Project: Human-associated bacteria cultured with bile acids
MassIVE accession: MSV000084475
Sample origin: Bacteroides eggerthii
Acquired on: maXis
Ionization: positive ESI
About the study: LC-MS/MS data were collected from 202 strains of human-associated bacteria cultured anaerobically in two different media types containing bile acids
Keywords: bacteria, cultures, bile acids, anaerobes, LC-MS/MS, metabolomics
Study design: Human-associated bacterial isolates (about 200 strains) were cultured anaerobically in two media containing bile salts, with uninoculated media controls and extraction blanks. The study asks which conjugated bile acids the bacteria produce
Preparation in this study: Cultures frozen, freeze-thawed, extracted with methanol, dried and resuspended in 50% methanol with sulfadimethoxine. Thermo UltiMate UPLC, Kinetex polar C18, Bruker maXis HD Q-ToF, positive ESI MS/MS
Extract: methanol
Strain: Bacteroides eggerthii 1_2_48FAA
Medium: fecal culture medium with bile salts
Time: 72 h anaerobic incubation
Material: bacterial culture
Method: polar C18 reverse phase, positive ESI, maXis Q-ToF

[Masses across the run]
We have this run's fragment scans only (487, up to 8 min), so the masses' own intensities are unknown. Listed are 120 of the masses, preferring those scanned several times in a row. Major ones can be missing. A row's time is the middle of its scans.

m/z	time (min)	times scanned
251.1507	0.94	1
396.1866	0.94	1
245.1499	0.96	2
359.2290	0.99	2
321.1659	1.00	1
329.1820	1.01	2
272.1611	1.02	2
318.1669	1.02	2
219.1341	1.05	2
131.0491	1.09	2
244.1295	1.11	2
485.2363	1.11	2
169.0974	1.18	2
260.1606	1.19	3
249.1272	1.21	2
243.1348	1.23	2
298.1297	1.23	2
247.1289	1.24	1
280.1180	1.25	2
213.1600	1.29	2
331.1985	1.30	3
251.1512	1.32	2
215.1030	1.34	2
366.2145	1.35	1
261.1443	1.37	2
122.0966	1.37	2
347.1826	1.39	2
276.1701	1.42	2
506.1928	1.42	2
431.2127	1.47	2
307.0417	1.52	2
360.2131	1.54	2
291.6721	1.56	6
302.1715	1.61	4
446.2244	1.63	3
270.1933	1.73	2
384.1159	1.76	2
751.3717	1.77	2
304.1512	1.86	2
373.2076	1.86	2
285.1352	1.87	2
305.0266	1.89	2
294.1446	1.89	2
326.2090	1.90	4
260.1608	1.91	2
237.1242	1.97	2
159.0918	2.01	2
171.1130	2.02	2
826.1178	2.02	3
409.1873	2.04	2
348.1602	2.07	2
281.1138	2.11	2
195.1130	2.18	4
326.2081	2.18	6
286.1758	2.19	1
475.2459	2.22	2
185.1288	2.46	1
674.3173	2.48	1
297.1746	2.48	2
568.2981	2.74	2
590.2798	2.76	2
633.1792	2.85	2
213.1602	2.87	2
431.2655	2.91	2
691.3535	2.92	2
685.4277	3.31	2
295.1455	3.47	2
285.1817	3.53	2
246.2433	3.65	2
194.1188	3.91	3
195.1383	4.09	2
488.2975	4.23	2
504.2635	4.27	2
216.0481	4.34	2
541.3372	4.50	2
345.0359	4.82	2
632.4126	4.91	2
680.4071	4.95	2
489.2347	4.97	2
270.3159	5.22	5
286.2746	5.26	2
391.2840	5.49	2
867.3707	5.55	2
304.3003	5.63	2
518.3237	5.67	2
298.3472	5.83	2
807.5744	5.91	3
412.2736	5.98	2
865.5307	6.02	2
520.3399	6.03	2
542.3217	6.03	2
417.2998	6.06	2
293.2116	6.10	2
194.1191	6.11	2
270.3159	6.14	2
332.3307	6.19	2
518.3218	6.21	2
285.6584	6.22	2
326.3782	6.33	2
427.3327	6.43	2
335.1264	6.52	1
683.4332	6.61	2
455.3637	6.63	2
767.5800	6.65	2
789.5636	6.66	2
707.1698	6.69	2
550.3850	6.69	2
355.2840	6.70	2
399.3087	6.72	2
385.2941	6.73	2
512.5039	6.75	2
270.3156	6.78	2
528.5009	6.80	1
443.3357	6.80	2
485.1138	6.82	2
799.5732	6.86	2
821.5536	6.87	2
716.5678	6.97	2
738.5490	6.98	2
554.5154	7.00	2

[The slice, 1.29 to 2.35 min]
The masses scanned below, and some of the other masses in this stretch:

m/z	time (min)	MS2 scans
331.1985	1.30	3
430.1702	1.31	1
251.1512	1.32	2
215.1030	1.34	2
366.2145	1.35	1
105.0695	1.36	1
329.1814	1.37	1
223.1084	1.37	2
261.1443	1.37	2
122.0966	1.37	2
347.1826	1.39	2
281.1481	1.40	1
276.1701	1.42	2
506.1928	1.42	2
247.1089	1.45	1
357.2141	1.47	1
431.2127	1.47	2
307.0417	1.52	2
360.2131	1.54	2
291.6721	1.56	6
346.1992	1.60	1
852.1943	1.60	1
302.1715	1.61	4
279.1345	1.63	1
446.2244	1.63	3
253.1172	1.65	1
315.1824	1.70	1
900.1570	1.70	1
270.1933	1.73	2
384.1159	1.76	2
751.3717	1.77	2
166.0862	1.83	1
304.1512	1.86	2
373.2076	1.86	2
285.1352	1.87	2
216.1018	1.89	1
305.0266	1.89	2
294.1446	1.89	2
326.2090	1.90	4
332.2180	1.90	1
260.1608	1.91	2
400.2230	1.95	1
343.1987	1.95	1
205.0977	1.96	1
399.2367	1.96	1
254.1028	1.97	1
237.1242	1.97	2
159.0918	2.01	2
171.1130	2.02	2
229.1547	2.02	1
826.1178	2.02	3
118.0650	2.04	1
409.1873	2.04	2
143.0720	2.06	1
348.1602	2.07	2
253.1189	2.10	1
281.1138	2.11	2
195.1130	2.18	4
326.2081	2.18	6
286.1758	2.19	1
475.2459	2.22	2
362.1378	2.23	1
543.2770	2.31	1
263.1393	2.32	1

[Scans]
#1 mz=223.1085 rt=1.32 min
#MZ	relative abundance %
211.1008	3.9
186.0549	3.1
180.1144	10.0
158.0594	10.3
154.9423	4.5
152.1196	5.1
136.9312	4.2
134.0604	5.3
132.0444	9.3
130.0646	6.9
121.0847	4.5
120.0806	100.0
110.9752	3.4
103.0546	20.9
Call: Ion C11H15N2O3+, likely [M+H]+ of C11H14N2O3; structure open. Likely class: Carboxylic acids and derivatives.
Fragment ions: 103.0546: C8H7+; 120.0806: C8H10N+; 130.0646: C9H8N+; 132.0444: C8H6NO+; 134.0604: C8H8NO+; 158.0594: C10H8NO+

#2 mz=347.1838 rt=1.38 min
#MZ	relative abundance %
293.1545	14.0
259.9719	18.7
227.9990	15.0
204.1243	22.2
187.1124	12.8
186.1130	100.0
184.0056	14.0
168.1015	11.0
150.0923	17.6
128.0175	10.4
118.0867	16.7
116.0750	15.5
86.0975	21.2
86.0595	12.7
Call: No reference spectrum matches. Formula: undetermined. Fragments with one fitting formula: 118.0867 C5H12NO2+, 86.0975 C5H12N+, 86.0595 C4H8NO+. Often a marker: 86.0975 (leucine or isoleucine immonium); isomers are possible.

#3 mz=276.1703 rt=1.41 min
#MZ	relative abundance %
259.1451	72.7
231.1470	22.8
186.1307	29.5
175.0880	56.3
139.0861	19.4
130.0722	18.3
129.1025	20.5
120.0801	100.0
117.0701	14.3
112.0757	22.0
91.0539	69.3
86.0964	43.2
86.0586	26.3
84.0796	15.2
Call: Best ion formula, uncertain: C15H22N3O2+.
Fragment ions: 86.0964: C5H12N+; 91.0539: C7H7+; 112.0757: C6H10NO+; 117.0701: C9H9+; 120.0801: C8H10N+; 129.1025: C6H13N2O+; 139.0861: C7H11N2O+; 259.1451: C15H19N2O2+
Ranked candidates for C15H21N3O2 [M+H]+: 3-(4-aminobutyl)-6-benzylpiperazine-2,5-dione, NCCCCC1NC(=O)C(Cc2ccccc2)NC1=O 0.39; other 0.61

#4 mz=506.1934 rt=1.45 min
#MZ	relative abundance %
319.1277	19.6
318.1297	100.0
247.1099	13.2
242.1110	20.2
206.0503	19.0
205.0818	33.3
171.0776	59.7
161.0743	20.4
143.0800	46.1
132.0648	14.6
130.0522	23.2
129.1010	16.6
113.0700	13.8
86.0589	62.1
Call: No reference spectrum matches. Formula: undetermined. Fragments with one fitting formula: 132.0648 C5H10NO3+, 86.0589 C4H8NO+.

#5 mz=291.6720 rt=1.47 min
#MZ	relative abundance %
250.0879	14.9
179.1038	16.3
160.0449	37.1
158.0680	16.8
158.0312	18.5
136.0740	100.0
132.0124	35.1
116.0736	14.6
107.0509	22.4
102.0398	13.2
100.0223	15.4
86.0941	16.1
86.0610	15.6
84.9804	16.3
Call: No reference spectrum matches. Formula: undetermined. Fragments with one fitting formula: 86.0610 C4H8NO+.

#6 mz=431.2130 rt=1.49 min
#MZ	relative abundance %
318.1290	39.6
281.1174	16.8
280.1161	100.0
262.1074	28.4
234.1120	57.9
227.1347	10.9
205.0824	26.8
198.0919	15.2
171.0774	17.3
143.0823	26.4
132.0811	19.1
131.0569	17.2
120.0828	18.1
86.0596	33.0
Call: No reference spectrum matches. Formula: undetermined. Fragments with one fitting formula: 132.0811 C9H10N+, 86.0596 C4H8NO+.

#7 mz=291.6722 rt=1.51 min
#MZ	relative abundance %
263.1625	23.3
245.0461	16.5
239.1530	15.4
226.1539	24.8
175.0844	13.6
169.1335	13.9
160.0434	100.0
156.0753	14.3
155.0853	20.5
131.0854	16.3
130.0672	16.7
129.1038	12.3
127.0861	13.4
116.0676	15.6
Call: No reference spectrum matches. Formula: undetermined.

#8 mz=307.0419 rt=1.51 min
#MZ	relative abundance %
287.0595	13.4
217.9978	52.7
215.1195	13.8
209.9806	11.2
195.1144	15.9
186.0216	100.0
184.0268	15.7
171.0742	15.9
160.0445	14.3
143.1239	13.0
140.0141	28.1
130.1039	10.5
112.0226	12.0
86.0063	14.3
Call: Ion C10H15N2O5S2+, likely [M+H]+ of C10H14N2O5S2; structure open. A better scan would help confirm this.
Fragment ions: 86.0063: C3H4NS+; 184.0268: C4H10NO5S+; 186.0216: C7H8NO3S+; 209.9806: C9H6O2S2+•

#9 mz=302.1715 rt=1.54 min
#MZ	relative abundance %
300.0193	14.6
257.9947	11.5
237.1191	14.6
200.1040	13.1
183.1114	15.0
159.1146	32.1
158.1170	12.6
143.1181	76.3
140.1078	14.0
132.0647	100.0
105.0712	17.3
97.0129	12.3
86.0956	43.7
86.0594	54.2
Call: Best ion formula, uncertain: C13H24N3O5+.
Fragment ions: 86.0594: C4H8NO+; 86.0956: C5H12N+; 132.0647: C5H10NO3+; 140.1078: C8H14NO+; 143.1181: C7H15N2O+; 158.1170: C8H16NO2+; 183.1114: C9H15N2O2+
Ranked candidates for C13H23N3O5 [M+H]+: CC(C)CC(NC(=O)CN)C(=O)N1CC(O)CC1C(=O)O 0.19; CCC(C)C(NC(=O)CN)C(=O)N1CC(O)CC1C(=O)O (in silico) 0.03; other 0.78

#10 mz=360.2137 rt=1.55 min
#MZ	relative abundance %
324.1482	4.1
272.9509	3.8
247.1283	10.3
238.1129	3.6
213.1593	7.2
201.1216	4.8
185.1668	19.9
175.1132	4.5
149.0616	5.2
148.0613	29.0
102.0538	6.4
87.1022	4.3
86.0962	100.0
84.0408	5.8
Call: Ion formula C16H30N3O6+; adduct and structure open. A better scan would help confirm this.
Fragment ions: 86.0962: C5H12N+; 102.0538: C4H8NO2+; 148.0613: C5H10NO4+; 213.1593: C11H21N2O2+; 247.1283: C10H19N2O5+
Ranked candidates for C16H29N3O6 [M+H]+: Ile-Val-Glu, CCC(C)C(N)C(=O)NC(C(=O)NC(CCC(=O)O)C(=O)O)C(C)C 0.11; Leu-Val-Glu, CC(C)CC(N)C(=O)NC(C(=O)NC(CCC(=O)O)C(=O)O)C(C)C 0.08; Val-Ile-Glu, CCC(C)C(NC(=O)C(N)C(C)C)C(=O)NC(CCC(=O)O)C(=O)O 0.08; Leu-Asp-Leu, CC(C)CC(N)C(=O)NC(CC(=O)O)C(=O)NC(CC(C)C)C(=O)O 0.05; other 0.68

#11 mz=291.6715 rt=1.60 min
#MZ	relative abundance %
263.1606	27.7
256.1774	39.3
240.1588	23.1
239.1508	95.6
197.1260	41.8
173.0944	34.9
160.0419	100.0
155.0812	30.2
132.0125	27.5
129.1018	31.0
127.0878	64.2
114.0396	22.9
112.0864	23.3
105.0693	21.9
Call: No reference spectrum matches. Formula: undetermined.

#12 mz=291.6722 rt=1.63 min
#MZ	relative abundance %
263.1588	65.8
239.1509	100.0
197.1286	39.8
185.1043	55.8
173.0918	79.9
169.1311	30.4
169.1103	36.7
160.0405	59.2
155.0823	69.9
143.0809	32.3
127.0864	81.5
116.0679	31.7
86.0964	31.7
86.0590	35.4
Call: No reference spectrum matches. Formula: undetermined. Fragments with one fitting formula: 86.0964 C5H12N+, 86.0590 C4H8NO+. Often a marker: 86.0964 (leucine or isoleucine immonium); isomers are possible.

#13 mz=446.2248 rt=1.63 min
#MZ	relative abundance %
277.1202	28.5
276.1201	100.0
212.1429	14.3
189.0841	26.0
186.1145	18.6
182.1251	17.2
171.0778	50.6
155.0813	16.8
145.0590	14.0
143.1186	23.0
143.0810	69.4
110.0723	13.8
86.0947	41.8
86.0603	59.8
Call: Ion C18H32N5O8+, likely [M+H]+ of C18H31N5O8; structure open. A better scan would help confirm this.
Fragment ions: 86.0603: C4H8NO+; 143.0810: C6H11N2O2+; 143.1186: C7H15N2O+; 155.0813: C7H11N2O2+; 171.0778: C10H9N3+•; 186.1145: C12H14N2+•; 212.1429: C15H18N+
Ranked candidates for C18H31N5O8 [M+H]+: CC(C)CC(NC(=O)CN)C(=O)N1CC(O)CC1C(=O)NCC(=O)NC(CO)C(=O)O (in silico) 0.07; CCC(C)C(NC(=O)CN)C(=O)N1CC(O)CC1C(=O)NCC(=O)NC(CO)C(=O)O (in silico) 0.03; other 0.90

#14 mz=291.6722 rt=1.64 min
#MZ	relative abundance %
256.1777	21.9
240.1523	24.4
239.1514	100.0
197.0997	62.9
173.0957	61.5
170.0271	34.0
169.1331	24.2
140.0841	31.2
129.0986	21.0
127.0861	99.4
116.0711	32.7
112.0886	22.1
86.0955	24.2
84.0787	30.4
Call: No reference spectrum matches. Formula: undetermined. Fragments with one fitting formula: 86.0955 C5H12N+. Often a marker: 86.0955 (leucine or isoleucine immonium); isomers are possible.

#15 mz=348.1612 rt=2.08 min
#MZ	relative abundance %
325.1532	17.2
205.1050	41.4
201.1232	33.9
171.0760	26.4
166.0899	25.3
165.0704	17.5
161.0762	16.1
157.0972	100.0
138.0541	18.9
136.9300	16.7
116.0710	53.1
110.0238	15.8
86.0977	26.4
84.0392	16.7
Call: Best ion formula, uncertain: C14H26N3O5S+. A better scan would help confirm this.
Fragment ions: 110.0238: C5H4NO2+; 116.0710: C5H10NO2+; 138.0541: C7H8NO2+; 157.0972: C7H13N2O2+; 165.0704: C13H9+; 166.0899: C6H16NO2S+; 171.0760: C7H11N2O3+; 201.1232: C9H17N2O3+; 205.1050: C13H17S+
Ranked candidates for C14H25N3O5S [M+H]+: Thr-Met-Pro, CSCCC(NC(=O)C(N)C(C)O)C(=O)N1CCCC1C(=O)O 0.11; CCN(C(=O)C(=O)N1CCN(CCO)CC1)C1CCS(=O)(=O)C1 0.03; other 0.86

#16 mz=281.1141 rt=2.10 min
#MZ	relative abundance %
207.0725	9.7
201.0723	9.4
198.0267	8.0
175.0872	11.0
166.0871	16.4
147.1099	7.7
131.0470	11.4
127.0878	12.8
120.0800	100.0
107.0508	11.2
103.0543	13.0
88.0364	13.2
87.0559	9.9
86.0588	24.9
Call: [M+H]+ of C13H16N2O5; a weak lead is Asp-Phe, NC(CC(=O)O)C(=O)NC(Cc1ccccc1)C(=O)O or something close to it. Likely class: Carboxylic acids and derivatives.
Fragment ions: 87.0559: C3H7N2O+; 103.0543: C8H7+; 120.0800: C8H10N+; 166.0871: C9H12NO2+; 175.0872: C10H11N2O+

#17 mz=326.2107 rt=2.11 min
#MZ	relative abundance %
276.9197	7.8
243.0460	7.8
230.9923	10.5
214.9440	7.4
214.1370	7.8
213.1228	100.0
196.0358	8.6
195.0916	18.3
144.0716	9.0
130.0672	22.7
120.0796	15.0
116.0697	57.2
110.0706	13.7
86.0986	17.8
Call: Best ion formula, uncertain: C21H28NO2+. A better scan would help confirm this. Some main peaks are unassigned, so the spectrum may be mixed.

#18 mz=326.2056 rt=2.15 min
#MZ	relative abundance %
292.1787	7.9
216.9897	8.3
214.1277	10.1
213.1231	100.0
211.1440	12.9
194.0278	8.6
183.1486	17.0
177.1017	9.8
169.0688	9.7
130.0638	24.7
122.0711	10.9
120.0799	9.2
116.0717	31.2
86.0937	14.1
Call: Best ion formula, uncertain: C16H28N3O4+.
Fragment ions: 120.0799: C8H10N+; 122.0711: C6H8N3+; 177.1017: C10H13N2O+; 183.1486: C10H19N2O+; 211.1440: C11H19N2O2+; 213.1231: C10H17N2O3+
Ranked candidates for C16H27N3O4 [M+H]+: Ile-Pro-Pro, CCC(C)C(N)C(=O)N1CCCC1C(=O)N1CCCC1C(=O)O 0.39; Leu-Pro-Pro, CC(C)CC(N)C(=O)N1CCCC1C(=O)N1CCCC1C(=O)O 0.10; other 0.51

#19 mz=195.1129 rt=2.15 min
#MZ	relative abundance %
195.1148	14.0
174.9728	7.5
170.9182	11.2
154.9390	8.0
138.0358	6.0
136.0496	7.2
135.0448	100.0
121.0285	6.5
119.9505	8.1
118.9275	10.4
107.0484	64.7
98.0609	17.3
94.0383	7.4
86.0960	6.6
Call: Ion formula C10H15N2O2+; adduct and structure open. A better scan would help confirm this.
Fragment ions: 86.0960: C5H12N+; 98.0609: C5H8NO+; 107.0484: C7H7O+; 121.0285: C7H5O2+; 135.0448: C8H7O2+; 195.1148: C10H15N2O2+ (precursor)
Ranked candidates for C10H14N2O2 [M+H]+: 4-[(2-aminoethylamino)methyl]benzoic acid, NCCNCc1ccc(C(=O)O)cc1 0.09; 2-aminoethyl 4-(aminomethyl)benzoate, NCCOC(=O)c1ccc(CN)cc1 0.04; other 0.87

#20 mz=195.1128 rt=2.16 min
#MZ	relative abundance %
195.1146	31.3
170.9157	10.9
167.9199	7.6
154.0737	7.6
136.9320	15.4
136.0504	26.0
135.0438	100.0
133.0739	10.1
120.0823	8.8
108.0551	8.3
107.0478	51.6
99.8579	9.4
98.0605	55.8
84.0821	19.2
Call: Ion formula C10H15N2O2+; adduct and structure open. A better scan would help confirm this.
Fragment ions: 98.0605: C5H8NO+; 135.0438: C8H7O2+; 195.1146: C10H15N2O2+ (precursor)

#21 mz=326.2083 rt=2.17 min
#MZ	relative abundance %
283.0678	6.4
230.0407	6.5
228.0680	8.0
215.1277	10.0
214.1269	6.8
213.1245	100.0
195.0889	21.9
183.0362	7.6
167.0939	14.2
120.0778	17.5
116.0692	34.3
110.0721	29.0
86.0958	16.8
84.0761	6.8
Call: Best ion formula, uncertain: C16H28N3O4+.
Fragment ions: 86.0958: C5H12N+; 110.0721: C5H8N3+; 167.0939: C9H13NO2+•; 195.0889: C10H13NO3+•; 213.1245: C10H17N2O3+
Ranked candidates for C16H27N3O4 [M+H]+: Ile-Pro-Pro, CCC(C)C(N)C(=O)N1CCCC1C(=O)N1CCCC1C(=O)O 0.22; Leu-Pro-Pro, CC(C)CC(N)C(=O)N1CCCC1C(=O)N1CCCC1C(=O)O 0.09; other 0.69

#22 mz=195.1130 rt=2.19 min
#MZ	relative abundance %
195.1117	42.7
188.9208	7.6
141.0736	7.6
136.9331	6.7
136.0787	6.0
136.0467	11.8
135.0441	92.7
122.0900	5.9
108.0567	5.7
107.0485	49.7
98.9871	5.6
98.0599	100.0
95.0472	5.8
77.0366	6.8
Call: Ion formula C10H15N2O2+; adduct and structure open. A better scan would help confirm this.
Fragment ions: 98.0599: C5H8NO+; 107.0485: C7H7O+; 135.0441: C8H7O2+; 195.1117: C10H15N2O2+ (precursor)

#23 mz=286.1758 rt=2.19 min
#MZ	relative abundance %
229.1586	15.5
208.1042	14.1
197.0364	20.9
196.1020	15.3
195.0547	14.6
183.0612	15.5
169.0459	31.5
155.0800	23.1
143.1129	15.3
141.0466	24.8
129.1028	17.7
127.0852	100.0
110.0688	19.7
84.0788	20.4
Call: Best ion formula, uncertain: C13H24N3O4+. Some main peaks are unassigned, so the spectrum may be mixed.

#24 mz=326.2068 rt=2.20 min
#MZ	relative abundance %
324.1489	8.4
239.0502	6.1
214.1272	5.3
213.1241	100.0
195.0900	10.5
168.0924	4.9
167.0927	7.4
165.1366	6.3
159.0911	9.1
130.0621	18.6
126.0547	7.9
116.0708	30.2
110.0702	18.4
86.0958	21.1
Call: [M+H]+ of C16H27N3O4; a weak lead is Ile-Pro-Pro, CCC(C)C(N)C(=O)N1CCCC1C(=O)N1CCCC1C(=O)O or something close to it. Likely class: Polypeptides.
Fragment ions: 86.0958: C5H12N+; 110.0702: C5H8N3+; 116.0708: C5H10NO2+; 126.0547: C6H8NO2+; 159.0911: C10H11N2+; 195.0900: C10H13NO3+•; 213.1241: C10H17N2O3+

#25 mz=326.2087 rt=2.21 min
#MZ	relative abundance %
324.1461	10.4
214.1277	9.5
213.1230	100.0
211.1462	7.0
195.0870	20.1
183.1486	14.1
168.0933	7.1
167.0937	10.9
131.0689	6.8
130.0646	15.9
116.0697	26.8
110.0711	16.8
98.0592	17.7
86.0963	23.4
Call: [M+H]+ of C16H27N3O4; a weak lead is Ile-Pro-Pro, CCC(C)C(N)C(=O)N1CCCC1C(=O)N1CCCC1C(=O)O or something close to it. Likely class: Polypeptides.
Fragment ions: 86.0963: C5H12N+; 98.0592: C5H8NO+; 110.0711: C5H8N3+; 116.0697: C5H10NO2+; 130.0646: C9H8N+; 167.0937: C9H13NO2+•; 183.1486: C10H19N2O+; 213.1230: C10H17N2O3+

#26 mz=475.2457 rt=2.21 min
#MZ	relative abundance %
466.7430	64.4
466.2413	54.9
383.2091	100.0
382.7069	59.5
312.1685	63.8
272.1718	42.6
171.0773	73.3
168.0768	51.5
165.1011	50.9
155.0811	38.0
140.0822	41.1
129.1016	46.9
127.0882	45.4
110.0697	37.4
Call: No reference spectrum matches. Formula: undetermined.

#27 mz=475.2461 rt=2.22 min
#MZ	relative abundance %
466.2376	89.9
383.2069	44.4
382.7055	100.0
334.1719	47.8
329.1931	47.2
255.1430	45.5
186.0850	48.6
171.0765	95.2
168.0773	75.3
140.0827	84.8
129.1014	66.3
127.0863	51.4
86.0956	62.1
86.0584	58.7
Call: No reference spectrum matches. Formula: undetermined. Fragments with one fitting formula: 86.0956 C5H12N+. Often a marker: 86.0956 (leucine or isoleucine immonium); isomers are possible.

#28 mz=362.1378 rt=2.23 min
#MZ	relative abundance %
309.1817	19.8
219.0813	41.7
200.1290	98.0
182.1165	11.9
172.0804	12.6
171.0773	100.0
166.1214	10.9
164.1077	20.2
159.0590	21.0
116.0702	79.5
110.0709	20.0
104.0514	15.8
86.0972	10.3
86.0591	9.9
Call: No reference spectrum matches. Formula: undetermined. Mass differences fit C8H13NO5 to 159.0590. Fragments with one fitting formula: 164.1077 C10H14NO+, 116.0702 C5H10NO2+, 86.0972 C5H12N+, 86.0591 C4H8NO+.

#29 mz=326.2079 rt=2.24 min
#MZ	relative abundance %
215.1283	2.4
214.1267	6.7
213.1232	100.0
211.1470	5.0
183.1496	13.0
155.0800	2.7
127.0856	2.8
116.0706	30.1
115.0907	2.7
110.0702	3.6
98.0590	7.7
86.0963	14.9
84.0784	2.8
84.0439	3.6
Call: [M+H]+ of C16H27N3O4; a weak lead is Ile-Pro-Pro, CCC(C)C(N)C(=O)N1CCCC1C(=O)N1CCCC1C(=O)O or something close to it. Likely class: Polypeptides.
Fragment ions: 86.0963: C5H12N+; 98.0590: C5H8NO+; 116.0706: C5H10NO2+; 183.1496: C10H19N2O+; 213.1232: C10H17N2O3+

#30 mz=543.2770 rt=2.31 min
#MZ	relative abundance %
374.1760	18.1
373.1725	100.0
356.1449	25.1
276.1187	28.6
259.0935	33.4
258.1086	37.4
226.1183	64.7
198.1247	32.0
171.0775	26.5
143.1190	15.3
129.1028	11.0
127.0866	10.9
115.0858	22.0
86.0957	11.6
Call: Ion C23H39N6O9+, likely [M+H]+ of C23H38N6O9; structure open.
Fragment ions: 86.0957: C5H12N+; 115.0858: C5H11N2O+; 127.0866: C6H11N2O+; 129.1028: C6H13N2O+; 226.1183: C10H16N3O3+; 258.1086: C10H16N3O5+; 276.1187: C10H18N3O6+; 356.1449: C15H22N3O7+; 373.1725: C15H25N4O7+

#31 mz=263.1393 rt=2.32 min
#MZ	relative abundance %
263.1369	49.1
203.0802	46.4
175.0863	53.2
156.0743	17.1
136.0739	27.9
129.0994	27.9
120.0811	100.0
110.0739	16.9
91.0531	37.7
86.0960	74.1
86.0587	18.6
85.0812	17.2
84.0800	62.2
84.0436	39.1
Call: [M+H]+ of C14H18N2O3; a weak lead is Prolylyphenylalanine, O=C(O)C(Cc1ccccc1)NC(=O)C1CCCN1 or something close to it.
Fragment ions: 84.0436: C4H6NO+; 84.0800: C5H10N+; 86.0960: C5H12N+; 120.0811: C8H10N+; 175.0863: C10H11N2O+; 203.0802: C11H11N2O2+; 263.1369: C14H19N2O3+ (precursor)

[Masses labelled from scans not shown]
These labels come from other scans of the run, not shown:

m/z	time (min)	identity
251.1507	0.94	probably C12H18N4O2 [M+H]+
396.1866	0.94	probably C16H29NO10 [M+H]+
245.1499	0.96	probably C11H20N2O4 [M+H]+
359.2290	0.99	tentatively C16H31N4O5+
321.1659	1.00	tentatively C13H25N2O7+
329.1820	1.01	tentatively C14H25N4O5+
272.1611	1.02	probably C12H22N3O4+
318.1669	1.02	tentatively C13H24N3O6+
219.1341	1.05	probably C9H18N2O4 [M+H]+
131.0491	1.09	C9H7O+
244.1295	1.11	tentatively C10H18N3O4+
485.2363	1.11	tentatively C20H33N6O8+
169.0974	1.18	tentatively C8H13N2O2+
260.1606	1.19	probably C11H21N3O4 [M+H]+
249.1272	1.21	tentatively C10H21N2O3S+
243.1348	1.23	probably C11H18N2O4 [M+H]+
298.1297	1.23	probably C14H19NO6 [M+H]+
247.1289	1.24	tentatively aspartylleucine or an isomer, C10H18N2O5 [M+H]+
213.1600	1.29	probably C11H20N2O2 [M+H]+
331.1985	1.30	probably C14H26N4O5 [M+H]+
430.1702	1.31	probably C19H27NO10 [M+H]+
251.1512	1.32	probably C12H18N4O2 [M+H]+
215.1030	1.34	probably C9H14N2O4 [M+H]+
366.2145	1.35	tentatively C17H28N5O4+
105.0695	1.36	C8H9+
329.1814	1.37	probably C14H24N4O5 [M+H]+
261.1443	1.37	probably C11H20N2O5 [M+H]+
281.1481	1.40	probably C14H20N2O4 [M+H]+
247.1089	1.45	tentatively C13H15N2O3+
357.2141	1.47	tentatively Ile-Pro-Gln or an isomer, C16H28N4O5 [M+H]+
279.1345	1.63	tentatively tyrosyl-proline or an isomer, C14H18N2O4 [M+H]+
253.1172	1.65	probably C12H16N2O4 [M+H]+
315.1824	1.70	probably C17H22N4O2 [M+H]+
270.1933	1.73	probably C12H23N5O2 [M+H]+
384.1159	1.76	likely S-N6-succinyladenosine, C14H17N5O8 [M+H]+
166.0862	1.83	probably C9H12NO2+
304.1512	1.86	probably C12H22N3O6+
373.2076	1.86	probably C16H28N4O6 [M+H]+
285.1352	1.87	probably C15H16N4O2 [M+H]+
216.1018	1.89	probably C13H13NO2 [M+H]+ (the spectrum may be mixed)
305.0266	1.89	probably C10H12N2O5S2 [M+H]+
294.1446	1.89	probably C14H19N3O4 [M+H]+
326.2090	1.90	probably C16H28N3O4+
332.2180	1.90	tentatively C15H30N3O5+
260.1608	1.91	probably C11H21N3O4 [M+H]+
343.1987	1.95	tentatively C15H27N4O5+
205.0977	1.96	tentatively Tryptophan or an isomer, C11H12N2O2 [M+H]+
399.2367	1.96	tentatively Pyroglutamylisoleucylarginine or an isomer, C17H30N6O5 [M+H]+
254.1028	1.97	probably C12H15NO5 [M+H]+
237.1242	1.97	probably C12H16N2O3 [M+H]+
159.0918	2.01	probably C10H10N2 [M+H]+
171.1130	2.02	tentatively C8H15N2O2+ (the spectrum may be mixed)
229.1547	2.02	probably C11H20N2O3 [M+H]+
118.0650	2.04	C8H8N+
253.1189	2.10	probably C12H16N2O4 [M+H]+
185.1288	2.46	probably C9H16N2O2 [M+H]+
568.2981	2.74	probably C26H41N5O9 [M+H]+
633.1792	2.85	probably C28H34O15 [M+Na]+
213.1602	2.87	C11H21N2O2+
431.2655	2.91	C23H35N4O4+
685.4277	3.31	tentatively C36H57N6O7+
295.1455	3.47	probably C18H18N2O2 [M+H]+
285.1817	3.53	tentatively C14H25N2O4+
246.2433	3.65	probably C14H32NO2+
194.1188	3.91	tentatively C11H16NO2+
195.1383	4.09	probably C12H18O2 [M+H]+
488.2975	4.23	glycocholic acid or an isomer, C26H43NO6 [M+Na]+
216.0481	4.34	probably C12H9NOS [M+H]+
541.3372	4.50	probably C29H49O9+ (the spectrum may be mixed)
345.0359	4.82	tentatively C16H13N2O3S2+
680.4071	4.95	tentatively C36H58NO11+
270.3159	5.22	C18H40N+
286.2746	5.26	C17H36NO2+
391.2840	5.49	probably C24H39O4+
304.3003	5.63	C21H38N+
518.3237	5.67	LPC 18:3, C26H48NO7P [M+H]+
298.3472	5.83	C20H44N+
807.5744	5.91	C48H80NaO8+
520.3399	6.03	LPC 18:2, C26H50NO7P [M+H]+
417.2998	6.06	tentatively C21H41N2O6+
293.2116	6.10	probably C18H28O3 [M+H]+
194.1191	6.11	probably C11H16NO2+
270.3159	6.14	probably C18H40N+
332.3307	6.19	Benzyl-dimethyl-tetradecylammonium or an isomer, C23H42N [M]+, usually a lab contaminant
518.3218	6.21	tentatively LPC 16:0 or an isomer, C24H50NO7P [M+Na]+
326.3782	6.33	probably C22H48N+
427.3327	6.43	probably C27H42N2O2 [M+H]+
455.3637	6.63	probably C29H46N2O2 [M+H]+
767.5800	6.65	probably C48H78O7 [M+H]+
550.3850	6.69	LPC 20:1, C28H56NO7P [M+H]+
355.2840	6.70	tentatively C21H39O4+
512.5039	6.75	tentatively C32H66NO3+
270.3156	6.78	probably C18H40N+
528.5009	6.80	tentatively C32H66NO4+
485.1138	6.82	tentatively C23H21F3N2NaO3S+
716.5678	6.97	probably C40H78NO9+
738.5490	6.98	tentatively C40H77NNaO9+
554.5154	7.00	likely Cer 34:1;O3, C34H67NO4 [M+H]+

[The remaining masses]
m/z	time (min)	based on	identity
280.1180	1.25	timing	probably [M+H-H2O]+ of the molecule that gives 298.1297 (C14H19NO6)
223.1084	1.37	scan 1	probably C11H14N2O3 [M+H]+
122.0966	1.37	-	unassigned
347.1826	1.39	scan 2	unassigned
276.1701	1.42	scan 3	tentatively C15H22N3O2+
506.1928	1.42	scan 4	unassigned
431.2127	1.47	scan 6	unassigned
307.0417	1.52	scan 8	probably C10H14N2O5S2 [M+H]+
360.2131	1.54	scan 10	probably C16H30N3O6+
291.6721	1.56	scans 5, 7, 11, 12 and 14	unassigned
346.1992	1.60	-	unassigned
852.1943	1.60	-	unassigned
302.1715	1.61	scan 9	tentatively C13H24N3O5+
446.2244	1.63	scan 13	probably C18H31N5O8 [M+H]+
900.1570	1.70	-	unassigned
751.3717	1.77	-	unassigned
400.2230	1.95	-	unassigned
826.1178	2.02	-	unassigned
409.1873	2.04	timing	probably [2M+H]+ of the molecule that gives 205.0977 (tentatively Tryptophan or an isomer)
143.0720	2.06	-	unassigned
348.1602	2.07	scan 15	tentatively C14H26N3O5S+
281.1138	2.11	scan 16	tentatively Asp-Phe or an isomer, C13H16N2O5 [M+H]+
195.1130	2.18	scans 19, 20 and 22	probably C10H15N2O2+
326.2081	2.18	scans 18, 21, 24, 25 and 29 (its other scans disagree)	tentatively Ile-Pro-Pro or an isomer, C16H27N3O4 [M+H]+
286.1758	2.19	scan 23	tentatively C13H24N3O4+ (the spectrum may be mixed)
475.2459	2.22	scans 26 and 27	unassigned
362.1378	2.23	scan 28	unassigned
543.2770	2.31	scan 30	probably C23H38N6O9 [M+H]+
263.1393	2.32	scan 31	tentatively Prolylyphenylalanine or an isomer, C14H18N2O3 [M+H]+
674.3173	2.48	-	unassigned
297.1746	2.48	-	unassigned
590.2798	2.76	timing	probably [M+Na]+ of the molecule that gives 568.2981 (C26H41N5O9)
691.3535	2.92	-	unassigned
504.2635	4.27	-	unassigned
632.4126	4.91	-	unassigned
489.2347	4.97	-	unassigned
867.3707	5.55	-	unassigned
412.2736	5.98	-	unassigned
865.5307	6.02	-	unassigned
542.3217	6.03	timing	probably [M+Na]+ of the molecule that gives 520.3399 (LPC 18:2)
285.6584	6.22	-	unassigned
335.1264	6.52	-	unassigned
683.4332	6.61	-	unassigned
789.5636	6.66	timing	probably [M+Na]+ of the molecule that gives 767.5800 (C48H78O7)
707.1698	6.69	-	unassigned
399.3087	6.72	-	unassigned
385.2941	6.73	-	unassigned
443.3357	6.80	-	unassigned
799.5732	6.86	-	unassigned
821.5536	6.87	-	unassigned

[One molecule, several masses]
- At 1.23 min, 2 masses probably come from one molecule, C14H19NO6: 298.1297 [M+H]+ and 280.1180 [M+H-H2O]+.
- At 1.96 min, 2 masses probably come from one molecule, tentatively Tryptophan or an isomer (C11H12N2O2): 205.0977 [M+H]+ and 409.1873 [2M+H]+.
- At 2.74 min, 2 masses probably come from one molecule, C26H41N5O9: 568.2981 [M+H]+ and 590.2798 [M+Na]+.
- At 6.03 min, 2 masses probably come from one molecule, LPC 18:2 (C26H50NO7P): 520.3399 [M+H]+ and 542.3217 [M+Na]+.
- At 6.65 min, 2 masses probably come from one molecule, C48H78O7: 767.5800 [M+H]+ and 789.5636 [M+Na]+.